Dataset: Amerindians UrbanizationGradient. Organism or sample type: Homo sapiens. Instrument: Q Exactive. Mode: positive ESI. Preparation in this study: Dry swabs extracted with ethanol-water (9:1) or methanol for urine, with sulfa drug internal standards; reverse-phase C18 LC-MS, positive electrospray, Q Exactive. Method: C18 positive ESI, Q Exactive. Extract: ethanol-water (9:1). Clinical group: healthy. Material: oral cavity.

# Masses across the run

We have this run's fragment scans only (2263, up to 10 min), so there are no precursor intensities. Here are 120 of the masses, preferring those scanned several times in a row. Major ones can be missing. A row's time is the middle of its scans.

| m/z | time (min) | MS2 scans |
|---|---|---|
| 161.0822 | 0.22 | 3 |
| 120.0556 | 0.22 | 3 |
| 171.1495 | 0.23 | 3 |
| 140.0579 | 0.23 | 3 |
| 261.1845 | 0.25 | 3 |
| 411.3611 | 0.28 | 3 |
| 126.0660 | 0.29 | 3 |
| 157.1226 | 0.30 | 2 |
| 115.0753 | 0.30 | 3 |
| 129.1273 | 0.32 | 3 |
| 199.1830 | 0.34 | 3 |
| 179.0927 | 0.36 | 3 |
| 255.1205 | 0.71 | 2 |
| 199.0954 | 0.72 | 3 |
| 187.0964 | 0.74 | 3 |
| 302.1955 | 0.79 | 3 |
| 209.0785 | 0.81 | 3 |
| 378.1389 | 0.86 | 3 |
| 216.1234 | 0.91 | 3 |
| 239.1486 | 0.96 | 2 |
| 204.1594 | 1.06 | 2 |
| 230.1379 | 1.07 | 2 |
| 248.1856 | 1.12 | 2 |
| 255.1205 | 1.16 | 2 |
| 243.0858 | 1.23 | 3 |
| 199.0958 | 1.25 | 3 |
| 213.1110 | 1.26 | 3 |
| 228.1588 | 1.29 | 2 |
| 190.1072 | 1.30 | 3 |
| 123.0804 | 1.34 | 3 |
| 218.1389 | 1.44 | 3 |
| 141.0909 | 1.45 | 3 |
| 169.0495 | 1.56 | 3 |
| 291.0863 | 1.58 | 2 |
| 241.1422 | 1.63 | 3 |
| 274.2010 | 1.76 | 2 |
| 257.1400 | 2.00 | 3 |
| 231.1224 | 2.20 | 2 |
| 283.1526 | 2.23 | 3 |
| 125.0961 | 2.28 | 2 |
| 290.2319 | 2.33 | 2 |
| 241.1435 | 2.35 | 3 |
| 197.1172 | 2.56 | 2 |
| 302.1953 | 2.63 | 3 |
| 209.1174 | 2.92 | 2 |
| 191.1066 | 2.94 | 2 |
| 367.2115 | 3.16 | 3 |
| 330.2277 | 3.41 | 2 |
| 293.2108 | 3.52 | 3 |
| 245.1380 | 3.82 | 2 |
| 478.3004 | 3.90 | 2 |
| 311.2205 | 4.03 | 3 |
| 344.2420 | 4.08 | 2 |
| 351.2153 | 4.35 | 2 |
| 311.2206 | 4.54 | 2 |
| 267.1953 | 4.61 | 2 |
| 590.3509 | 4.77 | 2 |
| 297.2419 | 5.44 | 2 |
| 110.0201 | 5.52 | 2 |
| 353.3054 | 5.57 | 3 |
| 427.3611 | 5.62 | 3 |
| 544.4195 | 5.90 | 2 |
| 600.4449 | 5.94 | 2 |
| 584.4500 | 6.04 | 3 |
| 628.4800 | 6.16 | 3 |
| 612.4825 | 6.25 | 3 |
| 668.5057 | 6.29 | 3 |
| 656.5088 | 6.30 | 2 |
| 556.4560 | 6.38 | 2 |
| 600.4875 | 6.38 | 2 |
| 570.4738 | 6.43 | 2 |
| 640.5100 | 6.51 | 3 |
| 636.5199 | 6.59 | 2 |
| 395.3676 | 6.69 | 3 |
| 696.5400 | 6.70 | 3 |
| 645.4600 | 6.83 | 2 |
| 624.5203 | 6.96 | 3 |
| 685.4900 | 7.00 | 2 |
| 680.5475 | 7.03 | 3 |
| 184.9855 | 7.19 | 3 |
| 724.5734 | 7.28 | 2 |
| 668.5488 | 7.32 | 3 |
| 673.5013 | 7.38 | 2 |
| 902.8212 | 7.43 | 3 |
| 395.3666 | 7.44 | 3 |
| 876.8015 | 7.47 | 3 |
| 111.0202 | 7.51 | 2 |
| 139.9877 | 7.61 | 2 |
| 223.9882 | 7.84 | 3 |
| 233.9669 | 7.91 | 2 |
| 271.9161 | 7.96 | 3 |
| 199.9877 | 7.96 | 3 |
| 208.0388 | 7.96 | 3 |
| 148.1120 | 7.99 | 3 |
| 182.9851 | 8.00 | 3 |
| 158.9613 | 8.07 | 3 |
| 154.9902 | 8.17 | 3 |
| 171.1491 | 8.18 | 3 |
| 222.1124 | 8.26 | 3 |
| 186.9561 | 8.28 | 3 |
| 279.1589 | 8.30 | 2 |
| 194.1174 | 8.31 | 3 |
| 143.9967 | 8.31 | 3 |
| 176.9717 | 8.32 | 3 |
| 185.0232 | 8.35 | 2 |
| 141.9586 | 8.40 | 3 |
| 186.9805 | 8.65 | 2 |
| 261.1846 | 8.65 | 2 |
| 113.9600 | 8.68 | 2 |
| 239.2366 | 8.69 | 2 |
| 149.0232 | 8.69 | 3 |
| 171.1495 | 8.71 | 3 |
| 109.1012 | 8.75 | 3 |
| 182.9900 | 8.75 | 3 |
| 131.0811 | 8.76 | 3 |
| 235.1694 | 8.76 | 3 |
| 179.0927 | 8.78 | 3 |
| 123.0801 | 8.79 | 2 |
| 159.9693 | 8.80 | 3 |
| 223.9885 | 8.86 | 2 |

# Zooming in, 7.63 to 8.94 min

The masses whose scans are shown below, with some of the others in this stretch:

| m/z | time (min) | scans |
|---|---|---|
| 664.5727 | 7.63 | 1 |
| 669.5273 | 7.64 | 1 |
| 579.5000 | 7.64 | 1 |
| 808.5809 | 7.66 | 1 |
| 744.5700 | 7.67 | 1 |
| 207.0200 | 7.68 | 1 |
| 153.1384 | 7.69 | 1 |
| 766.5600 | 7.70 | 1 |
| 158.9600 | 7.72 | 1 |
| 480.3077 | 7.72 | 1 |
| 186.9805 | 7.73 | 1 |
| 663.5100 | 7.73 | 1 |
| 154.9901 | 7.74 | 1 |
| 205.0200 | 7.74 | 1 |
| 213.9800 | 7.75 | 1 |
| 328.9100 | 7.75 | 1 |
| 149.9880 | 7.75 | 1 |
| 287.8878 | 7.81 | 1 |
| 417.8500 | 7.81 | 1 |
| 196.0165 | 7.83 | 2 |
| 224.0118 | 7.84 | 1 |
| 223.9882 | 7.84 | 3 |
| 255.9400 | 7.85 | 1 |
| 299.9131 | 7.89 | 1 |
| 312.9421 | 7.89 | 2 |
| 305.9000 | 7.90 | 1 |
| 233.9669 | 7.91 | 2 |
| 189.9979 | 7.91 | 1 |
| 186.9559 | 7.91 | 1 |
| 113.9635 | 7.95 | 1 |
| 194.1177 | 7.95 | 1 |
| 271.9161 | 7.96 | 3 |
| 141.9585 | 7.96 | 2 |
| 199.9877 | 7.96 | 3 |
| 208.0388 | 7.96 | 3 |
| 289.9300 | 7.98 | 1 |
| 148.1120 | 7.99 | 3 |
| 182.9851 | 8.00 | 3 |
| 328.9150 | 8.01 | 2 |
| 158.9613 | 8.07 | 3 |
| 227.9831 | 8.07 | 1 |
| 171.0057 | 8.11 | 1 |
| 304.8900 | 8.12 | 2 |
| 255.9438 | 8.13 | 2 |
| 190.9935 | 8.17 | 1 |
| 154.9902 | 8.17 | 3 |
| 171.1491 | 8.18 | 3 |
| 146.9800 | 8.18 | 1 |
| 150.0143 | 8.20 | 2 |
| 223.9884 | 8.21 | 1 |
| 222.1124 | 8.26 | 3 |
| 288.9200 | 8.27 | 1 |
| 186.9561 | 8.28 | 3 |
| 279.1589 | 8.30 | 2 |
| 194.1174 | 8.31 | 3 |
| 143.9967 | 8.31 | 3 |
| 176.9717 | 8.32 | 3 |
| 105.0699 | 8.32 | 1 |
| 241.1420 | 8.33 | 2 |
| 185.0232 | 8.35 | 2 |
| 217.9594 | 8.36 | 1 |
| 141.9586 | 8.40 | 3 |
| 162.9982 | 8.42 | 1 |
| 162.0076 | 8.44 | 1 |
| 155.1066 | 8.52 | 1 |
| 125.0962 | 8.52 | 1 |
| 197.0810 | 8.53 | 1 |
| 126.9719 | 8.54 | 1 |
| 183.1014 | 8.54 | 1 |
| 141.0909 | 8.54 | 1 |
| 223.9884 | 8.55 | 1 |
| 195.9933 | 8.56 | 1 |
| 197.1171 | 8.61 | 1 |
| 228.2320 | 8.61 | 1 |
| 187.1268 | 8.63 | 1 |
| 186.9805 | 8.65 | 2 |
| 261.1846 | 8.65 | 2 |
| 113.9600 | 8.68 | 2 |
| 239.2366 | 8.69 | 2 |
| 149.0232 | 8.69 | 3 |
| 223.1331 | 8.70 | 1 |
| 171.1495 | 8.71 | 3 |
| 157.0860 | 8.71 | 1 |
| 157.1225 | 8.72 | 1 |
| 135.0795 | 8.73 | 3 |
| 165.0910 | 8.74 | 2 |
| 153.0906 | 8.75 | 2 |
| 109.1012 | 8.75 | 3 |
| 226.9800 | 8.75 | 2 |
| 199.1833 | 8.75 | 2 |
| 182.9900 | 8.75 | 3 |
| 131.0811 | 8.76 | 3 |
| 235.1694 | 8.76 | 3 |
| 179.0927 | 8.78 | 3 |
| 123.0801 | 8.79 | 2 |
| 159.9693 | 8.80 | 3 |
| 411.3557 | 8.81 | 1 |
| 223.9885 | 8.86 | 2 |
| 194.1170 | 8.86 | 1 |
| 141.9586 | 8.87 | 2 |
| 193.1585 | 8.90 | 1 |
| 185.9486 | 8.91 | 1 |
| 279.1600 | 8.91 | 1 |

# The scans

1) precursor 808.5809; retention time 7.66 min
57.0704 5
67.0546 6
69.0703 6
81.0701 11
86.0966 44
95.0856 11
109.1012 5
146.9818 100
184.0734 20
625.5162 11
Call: Fragments: 146.9818 C2H5NaO4P+, 95.0856 C7H11+, 86.0966 C5H12N+, 81.0701 C6H9+. Ion C44H84NNaO8P+, likely [M+Na]+ of C44H84NO8P; structure open. (p = 0.74) Likely class: Glycerophospholipids.

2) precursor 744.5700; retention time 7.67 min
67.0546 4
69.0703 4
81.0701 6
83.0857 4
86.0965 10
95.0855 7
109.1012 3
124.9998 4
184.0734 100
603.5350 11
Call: Low-mass fragments fit 95.0855 C7H11+, 86.0965 C5H12N+, 81.0701 C6H9+. No formula scored well. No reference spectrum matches.

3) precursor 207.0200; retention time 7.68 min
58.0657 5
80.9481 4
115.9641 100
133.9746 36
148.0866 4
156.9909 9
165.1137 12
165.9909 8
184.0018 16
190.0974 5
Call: Reads as inorganic or metal-containing ion. A better scan would help confirm this. (p = 0.78)

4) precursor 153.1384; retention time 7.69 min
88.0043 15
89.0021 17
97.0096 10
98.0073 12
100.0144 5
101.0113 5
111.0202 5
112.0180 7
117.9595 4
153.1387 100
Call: Tentative composition C9H17N2+. A better scan would help confirm this.

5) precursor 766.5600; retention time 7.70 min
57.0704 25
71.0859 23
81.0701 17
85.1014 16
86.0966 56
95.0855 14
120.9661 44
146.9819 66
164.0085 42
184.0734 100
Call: Low-mass fragments fit 86.0966 C5H12N+, 85.1014 C6H13+, 81.0701 C6H9+, 71.0859 C5H11+, 57.0704 C4H9+. No formula scored well. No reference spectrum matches.

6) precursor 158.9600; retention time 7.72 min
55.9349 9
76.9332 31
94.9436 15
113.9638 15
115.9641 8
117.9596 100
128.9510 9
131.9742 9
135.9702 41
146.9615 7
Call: Reads as inorganic or metal-containing ion. (p = 0.80)

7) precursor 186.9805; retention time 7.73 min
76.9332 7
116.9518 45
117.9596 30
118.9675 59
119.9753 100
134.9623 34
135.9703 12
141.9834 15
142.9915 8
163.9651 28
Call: Reads as inorganic or metal-containing ion. (p = 0.80)

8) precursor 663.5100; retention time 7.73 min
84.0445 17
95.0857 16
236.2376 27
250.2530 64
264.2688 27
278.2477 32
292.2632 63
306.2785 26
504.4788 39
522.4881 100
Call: Low-mass fragments fit 95.0857 C7H11+, 84.0445 C4H6NO+. Commonly read as 84.0445 (glutamate or glutamine fragment), though other structures fit. Formula candidates: C42H67N2O4+ 0.09; C35H72N2O7P+ 0.08. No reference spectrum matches.

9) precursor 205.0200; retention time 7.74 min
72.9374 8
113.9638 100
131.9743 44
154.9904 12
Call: Reads as inorganic or metal-containing ion. (p = 0.80)

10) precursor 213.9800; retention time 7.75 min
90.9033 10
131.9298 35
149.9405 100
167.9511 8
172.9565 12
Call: Reads as inorganic or metal-containing ion. (p = 0.80)

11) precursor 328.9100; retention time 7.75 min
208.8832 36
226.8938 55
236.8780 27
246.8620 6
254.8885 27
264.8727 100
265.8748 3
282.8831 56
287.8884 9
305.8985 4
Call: Reads as inorganic or metal-containing ion. (p = 0.80)

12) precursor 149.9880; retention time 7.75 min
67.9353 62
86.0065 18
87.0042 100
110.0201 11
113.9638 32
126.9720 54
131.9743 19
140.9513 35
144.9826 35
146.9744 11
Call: Reads as inorganic or metal-containing ion. (p = 0.80)

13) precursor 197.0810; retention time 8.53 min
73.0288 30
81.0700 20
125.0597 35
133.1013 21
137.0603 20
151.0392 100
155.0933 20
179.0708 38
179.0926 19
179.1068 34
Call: Losses from the precursor: H2O to 179.0708, C2H6O to 151.0392, C2H4O2 to 137.0603. Fragments: 179.0708 C10H11O3+, 151.0392 C8H7O3+, 125.0597 C7H9O2+. Tentatively Cantharidin, CC12C(=O)OC(=O)C1(C)C1CCC2O1 (C10H12O4, [M+H]+). (p = 0.58).
Chance of each structure for C10H12O4 [M+H]+: 58% Cantharidin, CC12C(=O)OC(=O)C1(C)C1CCC2O1; 5% beta-Hydroxypropiovanillone, COc1cc(C(=O)CCO)ccc1O; 5% 3-hydroxy-1-(3-hydroxy-4-methoxyphenyl)propan-1-one, COc1ccc(C(=O)CCO)cc1O; 32% none of these

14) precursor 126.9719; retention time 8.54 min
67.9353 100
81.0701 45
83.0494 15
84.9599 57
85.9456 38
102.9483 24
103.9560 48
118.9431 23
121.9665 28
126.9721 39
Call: Likely chromium adduct ion: CrC2H5NO2+. (p = 0.77)

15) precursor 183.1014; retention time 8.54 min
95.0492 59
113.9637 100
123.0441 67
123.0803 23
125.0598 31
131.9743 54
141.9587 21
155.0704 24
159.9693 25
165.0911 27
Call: Losses from the precursor: H2O to 165.0911, C2H4 to 155.0704. Peaks explained: 165.0911 C10H13O2+, 125.0598 C7H9O2+, 123.0441 C7H7O2+, 95.0492 C6H7O+. Ion C10H15O3+, likely [M+H]+ of C10H14O3; structure open. (p = 0.81)

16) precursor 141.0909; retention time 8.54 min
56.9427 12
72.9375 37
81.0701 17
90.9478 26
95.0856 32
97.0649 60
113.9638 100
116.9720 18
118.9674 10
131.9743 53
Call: Losses from the precursor: CH2O2 to 95.0856, C2H4O2 to 81.0701. Fragments: 97.0649 C6H9O+, 95.0856 C7H11+, 81.0701 C6H9+. Composition C8H13O2+; not identified further. Much of the strong signal is not assigned to this ion.

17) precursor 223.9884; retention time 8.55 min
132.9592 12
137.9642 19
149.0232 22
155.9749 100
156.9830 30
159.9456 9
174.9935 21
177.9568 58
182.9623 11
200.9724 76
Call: Reads as inorganic or metal-containing ion. (p = 0.80)

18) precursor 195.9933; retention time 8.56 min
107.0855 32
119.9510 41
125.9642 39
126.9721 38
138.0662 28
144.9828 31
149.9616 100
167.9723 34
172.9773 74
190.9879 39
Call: Reads as inorganic or metal-containing ion. (p = 0.80)

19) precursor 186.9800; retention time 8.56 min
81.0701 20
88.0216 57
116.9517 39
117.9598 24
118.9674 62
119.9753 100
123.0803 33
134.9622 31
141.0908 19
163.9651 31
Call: Reads as inorganic or metal-containing ion. (p = 0.80)

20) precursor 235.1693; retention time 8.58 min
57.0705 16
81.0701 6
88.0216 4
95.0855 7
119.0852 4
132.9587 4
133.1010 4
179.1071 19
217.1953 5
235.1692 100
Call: Losses from the precursor: C4H8 to 179.1071. [M+H]+ of C15H22O2; probably 3,5-Ditert-butyl-4-hydroxybenzaldehyde, CC(C)(C)c1cc(C=O)cc(C(C)(C)C)c1O or a near isomer. (p = 0.78).
Chance of each structure for C15H22O2 [M+H]+: 39% 3,5-Ditert-butyl-4-hydroxybenzaldehyde, CC(C)(C)c1cc(C=O)cc(C(C)(C)C)c1O; 9% 3,5-Di-tert-butylsalicylaldehyde, CC(C)(C)c1cc(C=O)c(O)c(C(C)(C)C)c1; 52% none of these

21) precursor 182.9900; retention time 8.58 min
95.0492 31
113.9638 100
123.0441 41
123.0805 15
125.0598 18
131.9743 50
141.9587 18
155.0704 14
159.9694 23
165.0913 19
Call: Reads as inorganic or metal-containing ion. A better scan would help confirm this. (p = 0.78)

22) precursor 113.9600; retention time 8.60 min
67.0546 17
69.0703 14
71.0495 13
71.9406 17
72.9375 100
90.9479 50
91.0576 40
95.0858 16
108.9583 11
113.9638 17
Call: Reads as inorganic or metal-containing ion. A better scan would help confirm this. (p = 0.78)

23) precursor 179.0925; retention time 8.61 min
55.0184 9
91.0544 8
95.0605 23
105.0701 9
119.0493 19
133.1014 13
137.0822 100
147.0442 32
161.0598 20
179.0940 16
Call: Losses from the precursor: C2H2O to 137.0822. Ion C8H11N4O+, likely [M+H]+ of C8H10N4O; structure open. A better scan would help confirm this. (p = 0.85)

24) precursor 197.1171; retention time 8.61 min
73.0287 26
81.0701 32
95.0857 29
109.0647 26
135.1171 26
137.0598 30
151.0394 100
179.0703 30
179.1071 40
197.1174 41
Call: Losses from the precursor: H2O to 179.1071. Fragments: 179.1071 C11H15O2+, 137.0598 C8H9O2+, 81.0701 C6H9+. Composition C11H17O3+; not identified further. (p = 1.00).
Chance of each structure for C11H16O3 [M+H]+: 10% Loliolide, CC1(C)CC(O)CC2(C)OC(=O)C=C12; 90% none of these

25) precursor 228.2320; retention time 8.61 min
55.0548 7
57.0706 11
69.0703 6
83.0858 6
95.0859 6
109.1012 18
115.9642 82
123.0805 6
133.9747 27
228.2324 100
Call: Tentative composition C14H30NO+. A better scan would help confirm this.

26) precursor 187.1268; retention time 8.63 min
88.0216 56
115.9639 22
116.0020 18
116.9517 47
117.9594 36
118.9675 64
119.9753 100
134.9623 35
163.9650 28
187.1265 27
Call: Tentative composition C9H19N2S+. This spectrum alone may not be enough to confirm it. Much of the strong signal is not assigned to this ion.

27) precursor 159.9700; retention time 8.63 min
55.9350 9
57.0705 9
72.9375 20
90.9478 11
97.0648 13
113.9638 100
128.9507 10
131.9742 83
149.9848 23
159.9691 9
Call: Reads as inorganic or metal-containing ion. (p = 0.80)

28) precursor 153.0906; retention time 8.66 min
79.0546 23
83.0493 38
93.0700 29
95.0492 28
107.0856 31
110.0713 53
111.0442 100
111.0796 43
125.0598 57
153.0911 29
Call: Losses from the precursor: C2H4 to 125.0598, C2H2O to 111.0796, C3H6 to 111.0442, CH2O2 to 107.0856. Fragments: 125.0598 C7H9O2+, 111.0796 C7H11O+, 111.0442 C6H7O2+. Tentative composition C9H13O2+. (p = 0.78)

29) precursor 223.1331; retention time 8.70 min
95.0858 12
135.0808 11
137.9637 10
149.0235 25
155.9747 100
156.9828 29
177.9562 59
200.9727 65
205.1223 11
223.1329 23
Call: Losses from the precursor: H2O to 205.1223. Composition C13H19O3+; not identified further. A better scan would help confirm this. Much of the strong signal is not assigned to this ion.

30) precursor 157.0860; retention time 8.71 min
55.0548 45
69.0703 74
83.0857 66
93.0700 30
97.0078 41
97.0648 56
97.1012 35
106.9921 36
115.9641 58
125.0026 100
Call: Losses from the precursor: C2H4O2 to 97.0648, CH2O2 + H2O to 93.0700, C2H2O3 to 83.0857. Ion C8H13O3+, likely [M+H]+ of C8H12O3; structure open. (p = 0.85)

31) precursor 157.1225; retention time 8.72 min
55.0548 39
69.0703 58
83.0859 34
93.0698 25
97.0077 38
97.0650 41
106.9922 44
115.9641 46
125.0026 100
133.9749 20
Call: Assigned ions: 97.0650 C6H9O+, 83.0859 C6H11+, 69.0703 C5H9+, 55.0548 C4H7+. Ion C9H17O2+, likely [M+H]+ of C9H16O2; structure open. (p = 0.94)

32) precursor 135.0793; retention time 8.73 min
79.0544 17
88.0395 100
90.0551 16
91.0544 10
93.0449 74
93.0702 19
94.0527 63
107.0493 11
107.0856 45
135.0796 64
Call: Losses from the precursor: CO to 107.0856, C2H4 to 107.0493. Low-mass fragments fit 107.0856 C8H11+, 93.0702 C7H9+, 93.0449 C5H5N2+, 91.0544 C7H7+, 79.0544 C6H7+. No formula scored well. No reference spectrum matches.

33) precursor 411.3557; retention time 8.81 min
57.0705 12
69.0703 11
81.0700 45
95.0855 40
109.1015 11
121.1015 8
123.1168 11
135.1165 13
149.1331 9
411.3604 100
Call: Low-mass fragments fit 135.1165 C10H15+, 95.0855 C7H11+, 81.0700 C6H9+, 69.0703 C5H9+, 57.0705 C4H9+. Formula candidates: C24H47N2O3+ 0.19. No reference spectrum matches.

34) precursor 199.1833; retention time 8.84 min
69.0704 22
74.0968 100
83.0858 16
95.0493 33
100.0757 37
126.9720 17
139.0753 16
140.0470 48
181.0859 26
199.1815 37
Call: No formula scored well. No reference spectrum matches.

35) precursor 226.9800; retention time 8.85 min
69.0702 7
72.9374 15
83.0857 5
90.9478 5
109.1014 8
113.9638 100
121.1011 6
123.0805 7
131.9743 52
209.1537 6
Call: Likely iron adduct ion: FeC8H10NOCl+. (p = 0.67)

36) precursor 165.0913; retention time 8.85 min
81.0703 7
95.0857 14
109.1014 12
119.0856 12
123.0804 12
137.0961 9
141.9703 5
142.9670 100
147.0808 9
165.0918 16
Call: Losses from the precursor: CH2O2 to 119.0856. Assigned ions: 147.0808 C10H11O+, 137.0961 C9H13O+, 119.0856 C9H11+, 109.1014 C8H13+, 95.0857 C7H11+, 81.0703 C6H9+. Composition C10H13O2+; not identified further. Much of the strong signal is not assigned to this ion.

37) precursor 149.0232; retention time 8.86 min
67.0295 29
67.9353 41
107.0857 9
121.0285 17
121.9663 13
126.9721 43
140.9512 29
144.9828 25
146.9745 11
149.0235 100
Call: Losses from the precursor: CO to 121.0285. Tentative composition C8H5O3+. A better scan would help confirm this. Much of the strong signal is not assigned to this ion.

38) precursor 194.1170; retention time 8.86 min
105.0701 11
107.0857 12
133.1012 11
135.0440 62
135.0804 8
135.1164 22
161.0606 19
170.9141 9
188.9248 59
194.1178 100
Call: Losses from the precursor: C3H9N to 135.0440. Peaks explained: 135.1164 C10H15+, 135.0440 C8H7O2+, 107.0857 C8H11+, 105.0701 C8H9+. Tentative composition C11H16NO2+. (p = 0.82)

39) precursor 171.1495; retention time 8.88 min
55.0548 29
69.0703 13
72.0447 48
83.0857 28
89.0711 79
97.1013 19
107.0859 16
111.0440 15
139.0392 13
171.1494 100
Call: Peaks explained: 107.0859 C8H11+, 97.1013 C7H13+, 89.0711 C3H9N2O+, 83.0857 C6H11+, 72.0447 C3H6NO+, 55.0548 C4H7+. Tentatively 3-Cyclohexyl-1,1-dimethylurea, CN(C)C(=O)NC1CCCCC1 (C9H18N2O, [M+H]+). (p = 0.52).
Chance of each structure for C9H18N2O [M+H]+: 52% 3-Cyclohexyl-1,1-dimethylurea, CN(C)C(=O)NC1CCCCC1; 4% N,N,4,4,6-pentamethyl-5,6-dihydro-1,3-oxazin-2-amine, CC1CC(C)(C)N=C(N(C)C)O1; 44% none of these

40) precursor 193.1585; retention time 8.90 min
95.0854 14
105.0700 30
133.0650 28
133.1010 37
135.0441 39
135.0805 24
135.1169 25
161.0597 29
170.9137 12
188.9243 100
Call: Assigned ions: 135.1169 C10H15+, 105.0700 C8H9+, 95.0854 C7H11+. Composition C13H21O+; not identified further. Much of the strong signal is not assigned to this ion.

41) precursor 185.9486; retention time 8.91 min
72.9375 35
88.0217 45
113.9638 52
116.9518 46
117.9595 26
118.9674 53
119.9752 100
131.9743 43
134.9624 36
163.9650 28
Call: Reads as inorganic or metal-containing ion. (p = 0.80)

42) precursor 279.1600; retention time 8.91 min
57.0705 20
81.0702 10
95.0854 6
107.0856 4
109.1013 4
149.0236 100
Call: Ion C16H23O4+, likely [M+H]+ of C16H22O4; structure open. (p = 0.96)

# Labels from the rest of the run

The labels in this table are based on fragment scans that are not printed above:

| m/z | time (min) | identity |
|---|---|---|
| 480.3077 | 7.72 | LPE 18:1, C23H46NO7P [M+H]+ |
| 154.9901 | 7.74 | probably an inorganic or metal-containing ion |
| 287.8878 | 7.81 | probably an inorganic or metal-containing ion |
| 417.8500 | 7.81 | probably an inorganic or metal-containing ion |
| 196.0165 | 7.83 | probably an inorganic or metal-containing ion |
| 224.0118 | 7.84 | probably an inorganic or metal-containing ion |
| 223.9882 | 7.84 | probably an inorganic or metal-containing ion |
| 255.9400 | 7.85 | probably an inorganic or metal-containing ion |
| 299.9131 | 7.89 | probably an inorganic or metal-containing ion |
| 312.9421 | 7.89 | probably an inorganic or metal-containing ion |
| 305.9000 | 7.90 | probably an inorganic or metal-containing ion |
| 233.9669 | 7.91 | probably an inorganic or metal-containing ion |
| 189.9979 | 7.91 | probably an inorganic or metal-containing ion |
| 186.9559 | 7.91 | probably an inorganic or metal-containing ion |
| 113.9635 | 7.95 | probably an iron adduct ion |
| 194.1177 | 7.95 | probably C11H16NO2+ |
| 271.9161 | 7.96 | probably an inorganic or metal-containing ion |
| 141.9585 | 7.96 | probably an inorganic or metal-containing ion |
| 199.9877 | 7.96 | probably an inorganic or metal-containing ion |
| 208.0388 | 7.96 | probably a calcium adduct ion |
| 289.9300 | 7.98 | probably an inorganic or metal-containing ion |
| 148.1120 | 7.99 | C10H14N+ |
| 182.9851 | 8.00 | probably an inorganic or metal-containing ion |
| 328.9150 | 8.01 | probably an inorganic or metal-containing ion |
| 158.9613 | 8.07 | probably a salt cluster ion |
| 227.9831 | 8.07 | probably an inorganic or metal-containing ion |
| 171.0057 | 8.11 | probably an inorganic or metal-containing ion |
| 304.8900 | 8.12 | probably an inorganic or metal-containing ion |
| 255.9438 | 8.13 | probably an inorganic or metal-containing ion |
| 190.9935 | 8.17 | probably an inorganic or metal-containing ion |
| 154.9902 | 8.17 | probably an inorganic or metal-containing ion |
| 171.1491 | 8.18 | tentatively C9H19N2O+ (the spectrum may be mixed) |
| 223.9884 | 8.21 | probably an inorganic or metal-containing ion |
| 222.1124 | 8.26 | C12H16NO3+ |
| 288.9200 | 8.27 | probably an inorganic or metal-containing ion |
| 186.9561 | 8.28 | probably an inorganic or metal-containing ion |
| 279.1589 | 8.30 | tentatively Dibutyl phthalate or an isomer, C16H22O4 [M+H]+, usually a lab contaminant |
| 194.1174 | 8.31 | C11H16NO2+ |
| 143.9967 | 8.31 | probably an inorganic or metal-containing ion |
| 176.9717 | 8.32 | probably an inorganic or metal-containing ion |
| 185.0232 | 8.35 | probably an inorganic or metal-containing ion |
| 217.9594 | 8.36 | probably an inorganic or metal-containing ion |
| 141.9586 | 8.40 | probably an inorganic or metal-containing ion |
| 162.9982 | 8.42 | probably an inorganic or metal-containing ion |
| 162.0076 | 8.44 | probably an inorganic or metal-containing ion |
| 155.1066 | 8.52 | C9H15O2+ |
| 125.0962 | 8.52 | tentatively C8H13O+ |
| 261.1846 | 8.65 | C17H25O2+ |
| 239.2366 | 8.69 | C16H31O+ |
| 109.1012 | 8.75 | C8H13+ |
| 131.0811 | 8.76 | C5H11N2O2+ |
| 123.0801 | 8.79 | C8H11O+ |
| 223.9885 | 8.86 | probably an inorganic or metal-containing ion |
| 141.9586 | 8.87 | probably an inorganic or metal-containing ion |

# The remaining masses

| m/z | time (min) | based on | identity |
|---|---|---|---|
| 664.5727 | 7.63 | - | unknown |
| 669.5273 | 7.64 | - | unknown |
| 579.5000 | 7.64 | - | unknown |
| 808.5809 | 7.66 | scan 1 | probably C44H84NO8P [M+Na]+ |
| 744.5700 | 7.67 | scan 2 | unknown |
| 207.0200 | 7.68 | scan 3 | probably an inorganic or metal-containing ion |
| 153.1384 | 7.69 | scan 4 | tentatively C9H17N2+ |
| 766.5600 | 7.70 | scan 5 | unknown |
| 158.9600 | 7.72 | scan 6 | probably an inorganic or metal-containing ion |
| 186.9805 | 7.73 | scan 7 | probably an inorganic or metal-containing ion |
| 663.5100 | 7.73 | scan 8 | unknown |
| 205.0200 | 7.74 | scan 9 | probably an inorganic or metal-containing ion |
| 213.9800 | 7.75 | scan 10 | probably an inorganic or metal-containing ion |
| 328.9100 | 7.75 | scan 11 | probably an inorganic or metal-containing ion |
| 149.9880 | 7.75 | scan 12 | probably an inorganic or metal-containing ion |
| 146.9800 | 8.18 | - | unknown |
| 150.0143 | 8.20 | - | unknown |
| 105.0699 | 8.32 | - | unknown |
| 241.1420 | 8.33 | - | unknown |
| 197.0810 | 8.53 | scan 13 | tentatively Cantharidin, C10H12O4 [M+H]+ |
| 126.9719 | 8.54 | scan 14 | probably a chromium adduct ion |
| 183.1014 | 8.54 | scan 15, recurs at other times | probably C10H14O3 [M+H]+ (perhaps background, or a peak's tail) |
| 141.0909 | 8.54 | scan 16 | probably C8H13O2+ (the spectrum may be mixed) |
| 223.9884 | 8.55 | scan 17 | probably an inorganic or metal-containing ion |
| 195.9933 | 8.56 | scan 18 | probably an inorganic or metal-containing ion |
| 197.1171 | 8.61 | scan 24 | C11H17O3+ |
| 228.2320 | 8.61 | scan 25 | tentatively C14H30NO+ |
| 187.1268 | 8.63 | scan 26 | tentatively C9H19N2S+ (the spectrum may be mixed) |
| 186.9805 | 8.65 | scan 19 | probably an inorganic or metal-containing ion |
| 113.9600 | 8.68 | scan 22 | probably an inorganic or metal-containing ion |
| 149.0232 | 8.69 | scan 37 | tentatively C8H5O3+ (the spectrum may be mixed) |
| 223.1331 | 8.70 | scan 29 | probably C13H19O3+ (the spectrum may be mixed) |
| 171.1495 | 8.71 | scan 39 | tentatively 3-Cyclohexyl-1,1-dimethylurea, C9H18N2O [M+H]+ |
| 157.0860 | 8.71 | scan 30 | probably C8H12O3 [M+H]+ |
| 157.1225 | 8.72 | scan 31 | probably C9H16O2 [M+H]+ |
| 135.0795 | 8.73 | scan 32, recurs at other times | unknown (perhaps background, or a peak's tail) |
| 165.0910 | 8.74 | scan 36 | probably C10H13O2+ (the spectrum may be mixed) |
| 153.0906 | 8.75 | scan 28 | tentatively C9H13O2+ |
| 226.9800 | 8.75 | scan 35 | probably an iron adduct ion |
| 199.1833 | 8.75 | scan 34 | unknown |
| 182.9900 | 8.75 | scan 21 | probably an inorganic or metal-containing ion |
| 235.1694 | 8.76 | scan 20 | likely 3,5-Ditert-butyl-4-hydroxybenzaldehyde or an isomer, C15H22O2 [M+H]+, usually a lab contaminant |
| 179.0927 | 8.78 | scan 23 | probably C8H10N4O [M+H]+ |
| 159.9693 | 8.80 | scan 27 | probably an inorganic or metal-containing ion |
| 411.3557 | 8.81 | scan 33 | unknown |
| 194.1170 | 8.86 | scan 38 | tentatively C11H16NO2+ |
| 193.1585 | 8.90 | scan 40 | probably C13H21O+ (the spectrum may be mixed) |
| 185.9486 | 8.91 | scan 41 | probably an inorganic or metal-containing ion |
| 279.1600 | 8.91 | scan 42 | probably C16H22O4 [M+H]+ |